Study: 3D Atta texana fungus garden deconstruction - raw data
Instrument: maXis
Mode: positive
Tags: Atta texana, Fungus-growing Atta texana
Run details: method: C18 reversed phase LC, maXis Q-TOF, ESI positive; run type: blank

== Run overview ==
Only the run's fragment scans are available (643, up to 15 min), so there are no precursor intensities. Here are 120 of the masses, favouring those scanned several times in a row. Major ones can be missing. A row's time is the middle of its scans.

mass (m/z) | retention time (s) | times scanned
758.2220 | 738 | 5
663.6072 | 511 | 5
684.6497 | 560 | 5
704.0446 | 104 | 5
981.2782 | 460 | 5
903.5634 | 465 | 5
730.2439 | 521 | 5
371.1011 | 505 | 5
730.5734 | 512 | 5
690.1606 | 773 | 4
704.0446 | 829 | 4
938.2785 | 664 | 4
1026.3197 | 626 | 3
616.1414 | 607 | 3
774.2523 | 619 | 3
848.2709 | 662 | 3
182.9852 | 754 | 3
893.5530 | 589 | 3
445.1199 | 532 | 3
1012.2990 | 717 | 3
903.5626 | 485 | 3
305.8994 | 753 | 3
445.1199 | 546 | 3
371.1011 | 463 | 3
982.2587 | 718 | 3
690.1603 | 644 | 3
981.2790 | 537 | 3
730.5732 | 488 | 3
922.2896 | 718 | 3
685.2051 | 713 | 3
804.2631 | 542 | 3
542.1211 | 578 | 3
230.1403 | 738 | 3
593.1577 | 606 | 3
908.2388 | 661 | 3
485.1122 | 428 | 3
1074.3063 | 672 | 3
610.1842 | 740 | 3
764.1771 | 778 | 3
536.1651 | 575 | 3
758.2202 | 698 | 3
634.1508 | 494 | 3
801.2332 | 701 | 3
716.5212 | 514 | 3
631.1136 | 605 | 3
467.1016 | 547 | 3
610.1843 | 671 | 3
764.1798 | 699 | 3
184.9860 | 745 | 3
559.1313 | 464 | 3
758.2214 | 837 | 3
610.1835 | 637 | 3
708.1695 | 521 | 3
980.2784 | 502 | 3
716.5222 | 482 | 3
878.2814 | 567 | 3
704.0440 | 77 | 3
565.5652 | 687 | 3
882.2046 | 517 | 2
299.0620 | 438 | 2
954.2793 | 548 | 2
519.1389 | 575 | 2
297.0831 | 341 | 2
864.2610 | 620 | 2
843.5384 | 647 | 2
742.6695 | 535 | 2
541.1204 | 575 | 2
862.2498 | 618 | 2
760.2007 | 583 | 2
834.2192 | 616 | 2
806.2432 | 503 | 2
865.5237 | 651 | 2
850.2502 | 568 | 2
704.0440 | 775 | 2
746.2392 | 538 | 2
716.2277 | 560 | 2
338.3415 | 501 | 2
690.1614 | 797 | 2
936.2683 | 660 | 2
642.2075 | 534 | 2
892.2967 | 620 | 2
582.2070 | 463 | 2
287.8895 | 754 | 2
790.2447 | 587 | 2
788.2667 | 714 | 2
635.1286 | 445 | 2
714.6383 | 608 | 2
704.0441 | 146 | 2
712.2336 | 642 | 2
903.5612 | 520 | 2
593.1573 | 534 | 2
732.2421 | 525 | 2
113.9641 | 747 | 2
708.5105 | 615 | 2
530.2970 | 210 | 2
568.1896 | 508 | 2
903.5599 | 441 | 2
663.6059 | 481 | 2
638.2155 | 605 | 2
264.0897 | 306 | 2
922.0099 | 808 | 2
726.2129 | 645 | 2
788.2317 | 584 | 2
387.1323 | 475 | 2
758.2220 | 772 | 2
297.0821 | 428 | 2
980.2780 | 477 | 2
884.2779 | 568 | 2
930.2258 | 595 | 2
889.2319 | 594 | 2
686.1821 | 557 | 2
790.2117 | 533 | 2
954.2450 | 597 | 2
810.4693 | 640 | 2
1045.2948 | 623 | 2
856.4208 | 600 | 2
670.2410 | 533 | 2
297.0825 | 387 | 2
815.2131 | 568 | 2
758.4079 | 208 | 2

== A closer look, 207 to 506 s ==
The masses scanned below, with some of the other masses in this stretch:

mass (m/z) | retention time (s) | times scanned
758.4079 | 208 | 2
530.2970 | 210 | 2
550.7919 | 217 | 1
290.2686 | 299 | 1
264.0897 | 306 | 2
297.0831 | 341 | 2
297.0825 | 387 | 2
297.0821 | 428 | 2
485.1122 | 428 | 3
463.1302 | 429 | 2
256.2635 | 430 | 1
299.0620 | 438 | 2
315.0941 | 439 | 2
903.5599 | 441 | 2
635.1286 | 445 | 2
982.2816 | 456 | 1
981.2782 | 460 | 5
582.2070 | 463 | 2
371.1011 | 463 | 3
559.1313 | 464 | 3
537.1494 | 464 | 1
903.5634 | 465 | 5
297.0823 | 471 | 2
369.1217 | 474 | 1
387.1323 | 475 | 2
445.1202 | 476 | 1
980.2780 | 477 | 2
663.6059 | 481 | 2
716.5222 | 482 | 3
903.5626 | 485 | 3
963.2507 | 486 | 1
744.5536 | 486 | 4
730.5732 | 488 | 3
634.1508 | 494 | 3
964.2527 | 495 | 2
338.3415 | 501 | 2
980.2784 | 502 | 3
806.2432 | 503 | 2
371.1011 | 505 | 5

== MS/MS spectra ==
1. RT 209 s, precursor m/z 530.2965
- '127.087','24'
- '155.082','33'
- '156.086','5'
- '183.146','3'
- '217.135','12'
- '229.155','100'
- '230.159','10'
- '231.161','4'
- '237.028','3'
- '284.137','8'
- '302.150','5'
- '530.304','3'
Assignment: Ion C27H40N5O6+, likely [M+H]+ of C27H39N5O6; structure open. (p = 0.95). Class: Polypeptides.
Fragment ions: 127.087: C6H11N2O+; 155.082: C7H11N2O2+; 229.155: C11H21N2O3+; 302.150: C16H20N3O3+
Chance of each structure for C27H39N5O6 [M+H]+: CCC(C)C(NC(=O)C1CCCN1C(=O)C(Cc1ccccc1)NC(=O)C1CCCN1C(=O)CN)C(=O)O: 0.49; CC(C)CC(NC(=O)C1CCCN1C(=O)C(Cc1ccccc1)NC(=O)C1CCCN1C(=O)CN)C(=O)O: 0.21; none of these: 0.30

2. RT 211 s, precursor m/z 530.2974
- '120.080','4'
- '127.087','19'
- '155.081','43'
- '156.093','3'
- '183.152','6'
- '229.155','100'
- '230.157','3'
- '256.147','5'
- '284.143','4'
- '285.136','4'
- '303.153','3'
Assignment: Ion C27H40N5O6+, likely [M+H]+ of C27H39N5O6; structure open. (p = 0.95).
Fragment ions: 120.080: C8H10N+; 127.087: C6H11N2O+; 155.081: C7H11N2O2+; 229.155: C11H21N2O3+
Chance of each structure for C27H39N5O6 [M+H]+: CCC(C)C(NC(=O)C1CCCN1C(=O)C(Cc1ccccc1)NC(=O)C1CCCN1C(=O)CN)C(=O)O: 0.49; CC(C)CC(NC(=O)C1CCCN1C(=O)C(Cc1ccccc1)NC(=O)C1CCCN1C(=O)CN)C(=O)O: 0.21; none of these: 0.30

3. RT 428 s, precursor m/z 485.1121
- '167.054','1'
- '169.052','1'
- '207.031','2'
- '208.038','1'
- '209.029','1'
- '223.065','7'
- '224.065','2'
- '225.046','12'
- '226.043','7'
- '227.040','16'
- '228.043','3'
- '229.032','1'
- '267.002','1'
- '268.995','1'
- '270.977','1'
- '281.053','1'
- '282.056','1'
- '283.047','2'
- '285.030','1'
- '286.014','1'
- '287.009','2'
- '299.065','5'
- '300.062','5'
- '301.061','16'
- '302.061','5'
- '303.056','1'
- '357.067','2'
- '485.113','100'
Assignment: Likely siloxane background ion. (p = 0.90)

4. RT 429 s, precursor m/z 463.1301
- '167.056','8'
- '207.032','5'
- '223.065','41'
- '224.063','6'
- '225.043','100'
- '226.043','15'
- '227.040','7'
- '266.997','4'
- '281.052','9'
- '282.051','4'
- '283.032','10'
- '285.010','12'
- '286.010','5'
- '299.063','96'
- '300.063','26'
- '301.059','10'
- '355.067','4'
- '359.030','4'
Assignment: Likely siloxane background ion. (p = 0.92)

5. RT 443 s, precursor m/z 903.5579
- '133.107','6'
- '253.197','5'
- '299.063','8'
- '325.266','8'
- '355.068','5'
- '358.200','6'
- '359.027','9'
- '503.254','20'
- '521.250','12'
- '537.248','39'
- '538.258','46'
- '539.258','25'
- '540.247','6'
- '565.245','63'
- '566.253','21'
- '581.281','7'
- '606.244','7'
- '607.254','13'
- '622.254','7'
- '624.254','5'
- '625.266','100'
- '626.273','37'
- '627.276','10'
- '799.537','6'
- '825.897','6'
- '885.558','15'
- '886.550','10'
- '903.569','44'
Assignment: [M+H]+ of C55H74N4O7; a weak lead is C=Cc1c(C)c2cc3nc(c4c5nc(cc6[nH]c(cc1[nH]2)c(C)c6CC)C(C)=C5C(=O)OC4(O)C(=O)OC)C(CCC(=O)OCC=C(C)CCCC(C)CCCC(C)CCCC(C)C)C3C or something close to it. A better scan would help confirm this. (p = 0.57).
Fragment ions: 503.254: C30H35N2O5+; 521.250: C29H35N3O6+•; 537.248: C32H33N4O4+; 538.258: C34H36NO5+; 539.258: C38H35O3+; 540.247: C32H34N3O5+; 565.245: C33H33N4O5+; 566.253: C35H36NO6+; 607.254: C35H35N4O6+; 622.254: C36H36N3O7+; 625.266: C35H37N4O7+; 626.273: C35H38N4O7+•; 903.569: C55H75N4O7+ precursor

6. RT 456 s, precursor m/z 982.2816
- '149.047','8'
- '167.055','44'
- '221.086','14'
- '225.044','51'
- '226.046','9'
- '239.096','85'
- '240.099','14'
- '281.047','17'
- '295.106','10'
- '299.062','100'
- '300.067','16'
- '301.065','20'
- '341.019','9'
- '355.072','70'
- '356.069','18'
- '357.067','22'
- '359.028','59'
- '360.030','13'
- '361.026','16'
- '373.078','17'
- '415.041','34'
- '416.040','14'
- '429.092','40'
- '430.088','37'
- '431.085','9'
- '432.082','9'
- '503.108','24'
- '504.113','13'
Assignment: Likely siloxane background ion. (p = 0.95)

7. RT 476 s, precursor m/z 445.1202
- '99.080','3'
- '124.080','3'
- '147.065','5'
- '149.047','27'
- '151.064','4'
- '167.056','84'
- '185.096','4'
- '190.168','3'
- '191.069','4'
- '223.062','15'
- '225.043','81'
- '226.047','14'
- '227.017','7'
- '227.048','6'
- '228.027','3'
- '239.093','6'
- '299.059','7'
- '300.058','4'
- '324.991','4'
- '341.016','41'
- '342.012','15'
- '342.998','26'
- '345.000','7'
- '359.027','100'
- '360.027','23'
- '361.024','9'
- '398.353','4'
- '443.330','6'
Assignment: Likely siloxane background ion. (p = 0.95)

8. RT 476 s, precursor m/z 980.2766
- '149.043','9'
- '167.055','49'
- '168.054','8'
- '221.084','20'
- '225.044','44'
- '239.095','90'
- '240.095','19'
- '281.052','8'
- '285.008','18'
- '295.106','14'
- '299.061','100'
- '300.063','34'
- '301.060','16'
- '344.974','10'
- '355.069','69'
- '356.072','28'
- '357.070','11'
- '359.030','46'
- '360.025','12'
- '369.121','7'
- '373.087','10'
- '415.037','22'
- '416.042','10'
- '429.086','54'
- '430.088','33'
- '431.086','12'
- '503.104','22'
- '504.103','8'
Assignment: Likely siloxane background ion. (p = 0.95)

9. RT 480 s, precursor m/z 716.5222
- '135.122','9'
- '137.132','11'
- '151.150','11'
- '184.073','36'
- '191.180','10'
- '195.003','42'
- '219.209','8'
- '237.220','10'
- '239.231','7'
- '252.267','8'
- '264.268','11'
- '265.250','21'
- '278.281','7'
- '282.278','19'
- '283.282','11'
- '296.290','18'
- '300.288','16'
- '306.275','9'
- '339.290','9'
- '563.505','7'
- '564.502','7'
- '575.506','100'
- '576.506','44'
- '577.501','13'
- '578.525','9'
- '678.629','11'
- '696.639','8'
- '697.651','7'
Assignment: The ion is C39H75NO8P+. (p = 1.00).
Fragment ions: 137.132: C10H17+; 184.073: C5H15NO4P+; 191.180: C14H23+; 237.220: C16H29O+; 264.268: C18H34N+; 282.278: C18H36NO+; 300.288: C18H38NO2+; 339.290: C21H39O3+; 563.505: C36H67O4+ (loss of C3H8NO4P)

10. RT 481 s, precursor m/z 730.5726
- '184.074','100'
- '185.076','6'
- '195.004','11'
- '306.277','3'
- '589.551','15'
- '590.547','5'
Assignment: The ion is C41H81NO7P+. (p = 0.99). Class: Glycerophospholipids.
Fragment ions: 184.074: C5H15NO4P+; 590.547: C38H72NO3+ (loss of C3H9O4P)

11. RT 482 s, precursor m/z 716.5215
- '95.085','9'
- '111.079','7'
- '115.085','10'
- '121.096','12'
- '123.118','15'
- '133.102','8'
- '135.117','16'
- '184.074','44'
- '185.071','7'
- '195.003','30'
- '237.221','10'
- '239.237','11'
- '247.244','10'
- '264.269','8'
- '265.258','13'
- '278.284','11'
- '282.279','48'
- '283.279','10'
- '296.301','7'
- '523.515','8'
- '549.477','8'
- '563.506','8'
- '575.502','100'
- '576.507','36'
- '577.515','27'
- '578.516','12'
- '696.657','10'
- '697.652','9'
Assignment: The ion is C39H75NO8P+. (p = 1.00). Class: Glycerophospholipids.
Fragment ions: 95.085: C7H11+; 135.117: C10H15+; 184.074: C5H15NO4P+; 237.221: C16H29O+; 239.237: C16H31O+; 264.269: C18H34N+; 278.284: C19H36N+; 282.279: C18H36NO+; 563.506: C36H67O4+ (loss of C3H8NO4P); 575.502: C37H67O4+ (loss of C2H8NO4P)

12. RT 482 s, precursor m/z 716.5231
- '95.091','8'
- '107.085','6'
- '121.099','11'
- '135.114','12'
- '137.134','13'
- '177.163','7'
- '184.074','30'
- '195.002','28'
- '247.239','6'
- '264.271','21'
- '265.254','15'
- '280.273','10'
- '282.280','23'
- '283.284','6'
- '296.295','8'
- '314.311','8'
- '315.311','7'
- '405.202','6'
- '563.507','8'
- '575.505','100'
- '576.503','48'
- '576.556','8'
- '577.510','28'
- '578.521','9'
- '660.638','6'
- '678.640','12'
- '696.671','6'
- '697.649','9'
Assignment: The ion is C39H75NO8P+. (p = 0.99). Class: Glycerophospholipids.
Fragment ions: 107.085: C8H11+; 184.074: C5H15NO4P+; 265.254: C18H33O+; 282.280: C18H36NO+; 296.295: C19H38NO+; 405.202: C19H34O7P+; 575.505: C37H67O4+ (loss of C2H8NO4P)

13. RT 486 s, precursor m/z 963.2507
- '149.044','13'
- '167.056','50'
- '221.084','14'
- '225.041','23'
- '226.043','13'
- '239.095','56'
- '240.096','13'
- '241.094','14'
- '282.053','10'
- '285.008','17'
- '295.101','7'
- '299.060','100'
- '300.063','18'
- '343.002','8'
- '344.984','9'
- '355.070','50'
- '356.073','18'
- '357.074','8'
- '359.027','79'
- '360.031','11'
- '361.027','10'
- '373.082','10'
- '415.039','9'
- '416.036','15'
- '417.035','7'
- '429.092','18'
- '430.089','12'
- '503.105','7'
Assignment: Likely siloxane background ion. (p = 0.95)

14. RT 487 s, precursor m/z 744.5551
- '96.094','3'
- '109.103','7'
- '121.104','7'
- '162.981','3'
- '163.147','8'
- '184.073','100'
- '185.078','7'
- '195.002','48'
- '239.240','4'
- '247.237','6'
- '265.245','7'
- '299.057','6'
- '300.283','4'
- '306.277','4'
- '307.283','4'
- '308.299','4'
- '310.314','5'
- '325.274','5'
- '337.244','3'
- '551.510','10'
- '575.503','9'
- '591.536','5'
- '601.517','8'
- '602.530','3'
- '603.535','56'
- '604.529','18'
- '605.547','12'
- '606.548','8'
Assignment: The ion is C41H79NO8P+. (p = 0.94). Class: Glycerophospholipids.
Fragment ions: 184.073: C5H15NO4P+; 325.274: C20H37O3+; 575.503: C37H67O4+ (loss of C4H12NO4P); 591.536: C38H71O4+ (loss of C3H8NO4P); 601.517: C39H69O4+; 603.535: C39H71O4+ (loss of C2H8NO4P); 604.529: C38H70NO4+ (loss of C3H9O4P); 605.547: C39H73O4+ (loss of C2H6NO4P)

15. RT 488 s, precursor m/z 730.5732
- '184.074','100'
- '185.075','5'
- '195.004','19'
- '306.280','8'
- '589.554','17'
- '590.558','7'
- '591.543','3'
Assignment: The ion is C41H81NO7P+. (p = 0.99). Class: Glycerophospholipids.
Fragment ions: 184.074: C5H15NO4P+; 195.004: C5H8O6P+; 306.280: C20H36NO+; 589.554: C39H73O3+ (loss of C2H8NO4P)

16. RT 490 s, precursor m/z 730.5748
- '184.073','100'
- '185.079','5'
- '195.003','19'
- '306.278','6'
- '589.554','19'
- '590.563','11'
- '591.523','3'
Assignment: The ion is C41H81NO7P+. (p = 0.99).
Fragment ions: 184.073: C5H15NO4P+; 306.278: C20H36NO+; 589.554: C39H73O3+ (loss of C2H8NO4P); 590.563: C35H77NO3P+ (loss of C6H4O4)

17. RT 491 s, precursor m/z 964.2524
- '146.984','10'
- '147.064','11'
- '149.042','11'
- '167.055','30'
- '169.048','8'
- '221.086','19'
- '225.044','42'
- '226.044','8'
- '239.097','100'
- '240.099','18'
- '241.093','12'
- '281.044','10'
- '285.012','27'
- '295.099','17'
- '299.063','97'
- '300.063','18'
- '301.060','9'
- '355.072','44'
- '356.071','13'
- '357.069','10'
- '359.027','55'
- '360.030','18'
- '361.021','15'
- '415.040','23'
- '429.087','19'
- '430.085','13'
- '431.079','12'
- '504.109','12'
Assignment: Likely siloxane background ion. (p = 0.95)

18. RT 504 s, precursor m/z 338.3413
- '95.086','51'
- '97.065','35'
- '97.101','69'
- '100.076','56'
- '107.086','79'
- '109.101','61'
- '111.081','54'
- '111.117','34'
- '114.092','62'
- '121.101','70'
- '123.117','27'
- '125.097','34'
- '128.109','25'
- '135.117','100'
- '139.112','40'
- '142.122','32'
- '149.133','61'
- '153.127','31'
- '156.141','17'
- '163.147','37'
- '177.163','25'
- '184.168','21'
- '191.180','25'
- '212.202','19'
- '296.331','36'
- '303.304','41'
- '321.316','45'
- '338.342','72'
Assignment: Lipid FA 22:1 amide (C22H43NO, [M+H]+), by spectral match. (fatty acid amide).
Fragment ions: 95.086: C7H11+; 97.101: C7H13+; 100.076: C5H10NO+; 107.086: C8H11+; 109.101: C8H13+; 111.117: C8H15+; 114.092: C6H12NO+; 121.101: C9H13+; 123.117: C9H15+; 125.097: C8H13O+; 135.117: C10H15+; 139.112: C9H15O+ (loss of C13H29N); 142.122: C8H16NO+ (loss of C14H28); 149.133: C11H17+; 153.127: C10H17O+ (loss of C12H27N); 163.147: C12H19+; 177.163: C13H21+; 212.202: C13H26NO+ (loss of C9H18); 296.331: C20H42N+ (loss of C2H2O); 303.304: C22H39+ (loss of H2O + NH3); 321.316: C22H41O+ (loss of NH3); 338.342: C22H44NO+ precursor

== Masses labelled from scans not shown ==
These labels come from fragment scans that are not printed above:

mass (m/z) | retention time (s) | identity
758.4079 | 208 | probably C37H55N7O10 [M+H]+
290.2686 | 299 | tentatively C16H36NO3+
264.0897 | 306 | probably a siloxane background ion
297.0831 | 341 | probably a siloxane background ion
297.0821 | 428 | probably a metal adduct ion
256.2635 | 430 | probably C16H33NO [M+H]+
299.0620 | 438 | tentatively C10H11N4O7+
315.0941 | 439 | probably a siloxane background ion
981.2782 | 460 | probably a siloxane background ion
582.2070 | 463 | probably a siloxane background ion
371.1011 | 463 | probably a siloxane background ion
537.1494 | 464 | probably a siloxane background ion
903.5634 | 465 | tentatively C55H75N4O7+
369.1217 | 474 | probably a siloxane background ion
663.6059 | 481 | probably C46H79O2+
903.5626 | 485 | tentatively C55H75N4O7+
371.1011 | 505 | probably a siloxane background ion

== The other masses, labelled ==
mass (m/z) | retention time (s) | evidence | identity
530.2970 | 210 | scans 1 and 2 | probably C27H39N5O6 [M+H]+
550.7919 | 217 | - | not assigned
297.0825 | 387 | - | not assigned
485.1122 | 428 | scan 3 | probably a siloxane background ion
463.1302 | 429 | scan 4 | probably a siloxane background ion
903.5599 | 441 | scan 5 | tentatively C=Cc1c(C)c2cc3nc(c4c5nc(cc6[nH]c(cc1[nH]2)c(C)c6CC)C(C)=C5C(=O)OC4(O)C(=O)OC)C(CCC(=O)OCC=C(C)CCCC(C)CCCC(C)CCCC(C)C)C3C or an isomer, C55H74N4O7 [M+H]+
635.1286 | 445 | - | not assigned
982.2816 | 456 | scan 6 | probably a siloxane background ion
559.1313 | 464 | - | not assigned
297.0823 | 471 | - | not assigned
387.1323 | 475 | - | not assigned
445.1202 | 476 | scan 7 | probably a siloxane background ion
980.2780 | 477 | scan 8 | probably a siloxane background ion
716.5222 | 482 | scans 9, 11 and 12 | C39H75NO8P+
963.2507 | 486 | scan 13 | probably a siloxane background ion
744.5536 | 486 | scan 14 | C41H79NO8P+
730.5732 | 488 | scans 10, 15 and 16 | C41H81NO7P+
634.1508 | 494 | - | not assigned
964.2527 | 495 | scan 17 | probably a siloxane background ion
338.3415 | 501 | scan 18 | putatively FA 22:1 amide, C22H43NO [M+H]+, usually a lab contaminant
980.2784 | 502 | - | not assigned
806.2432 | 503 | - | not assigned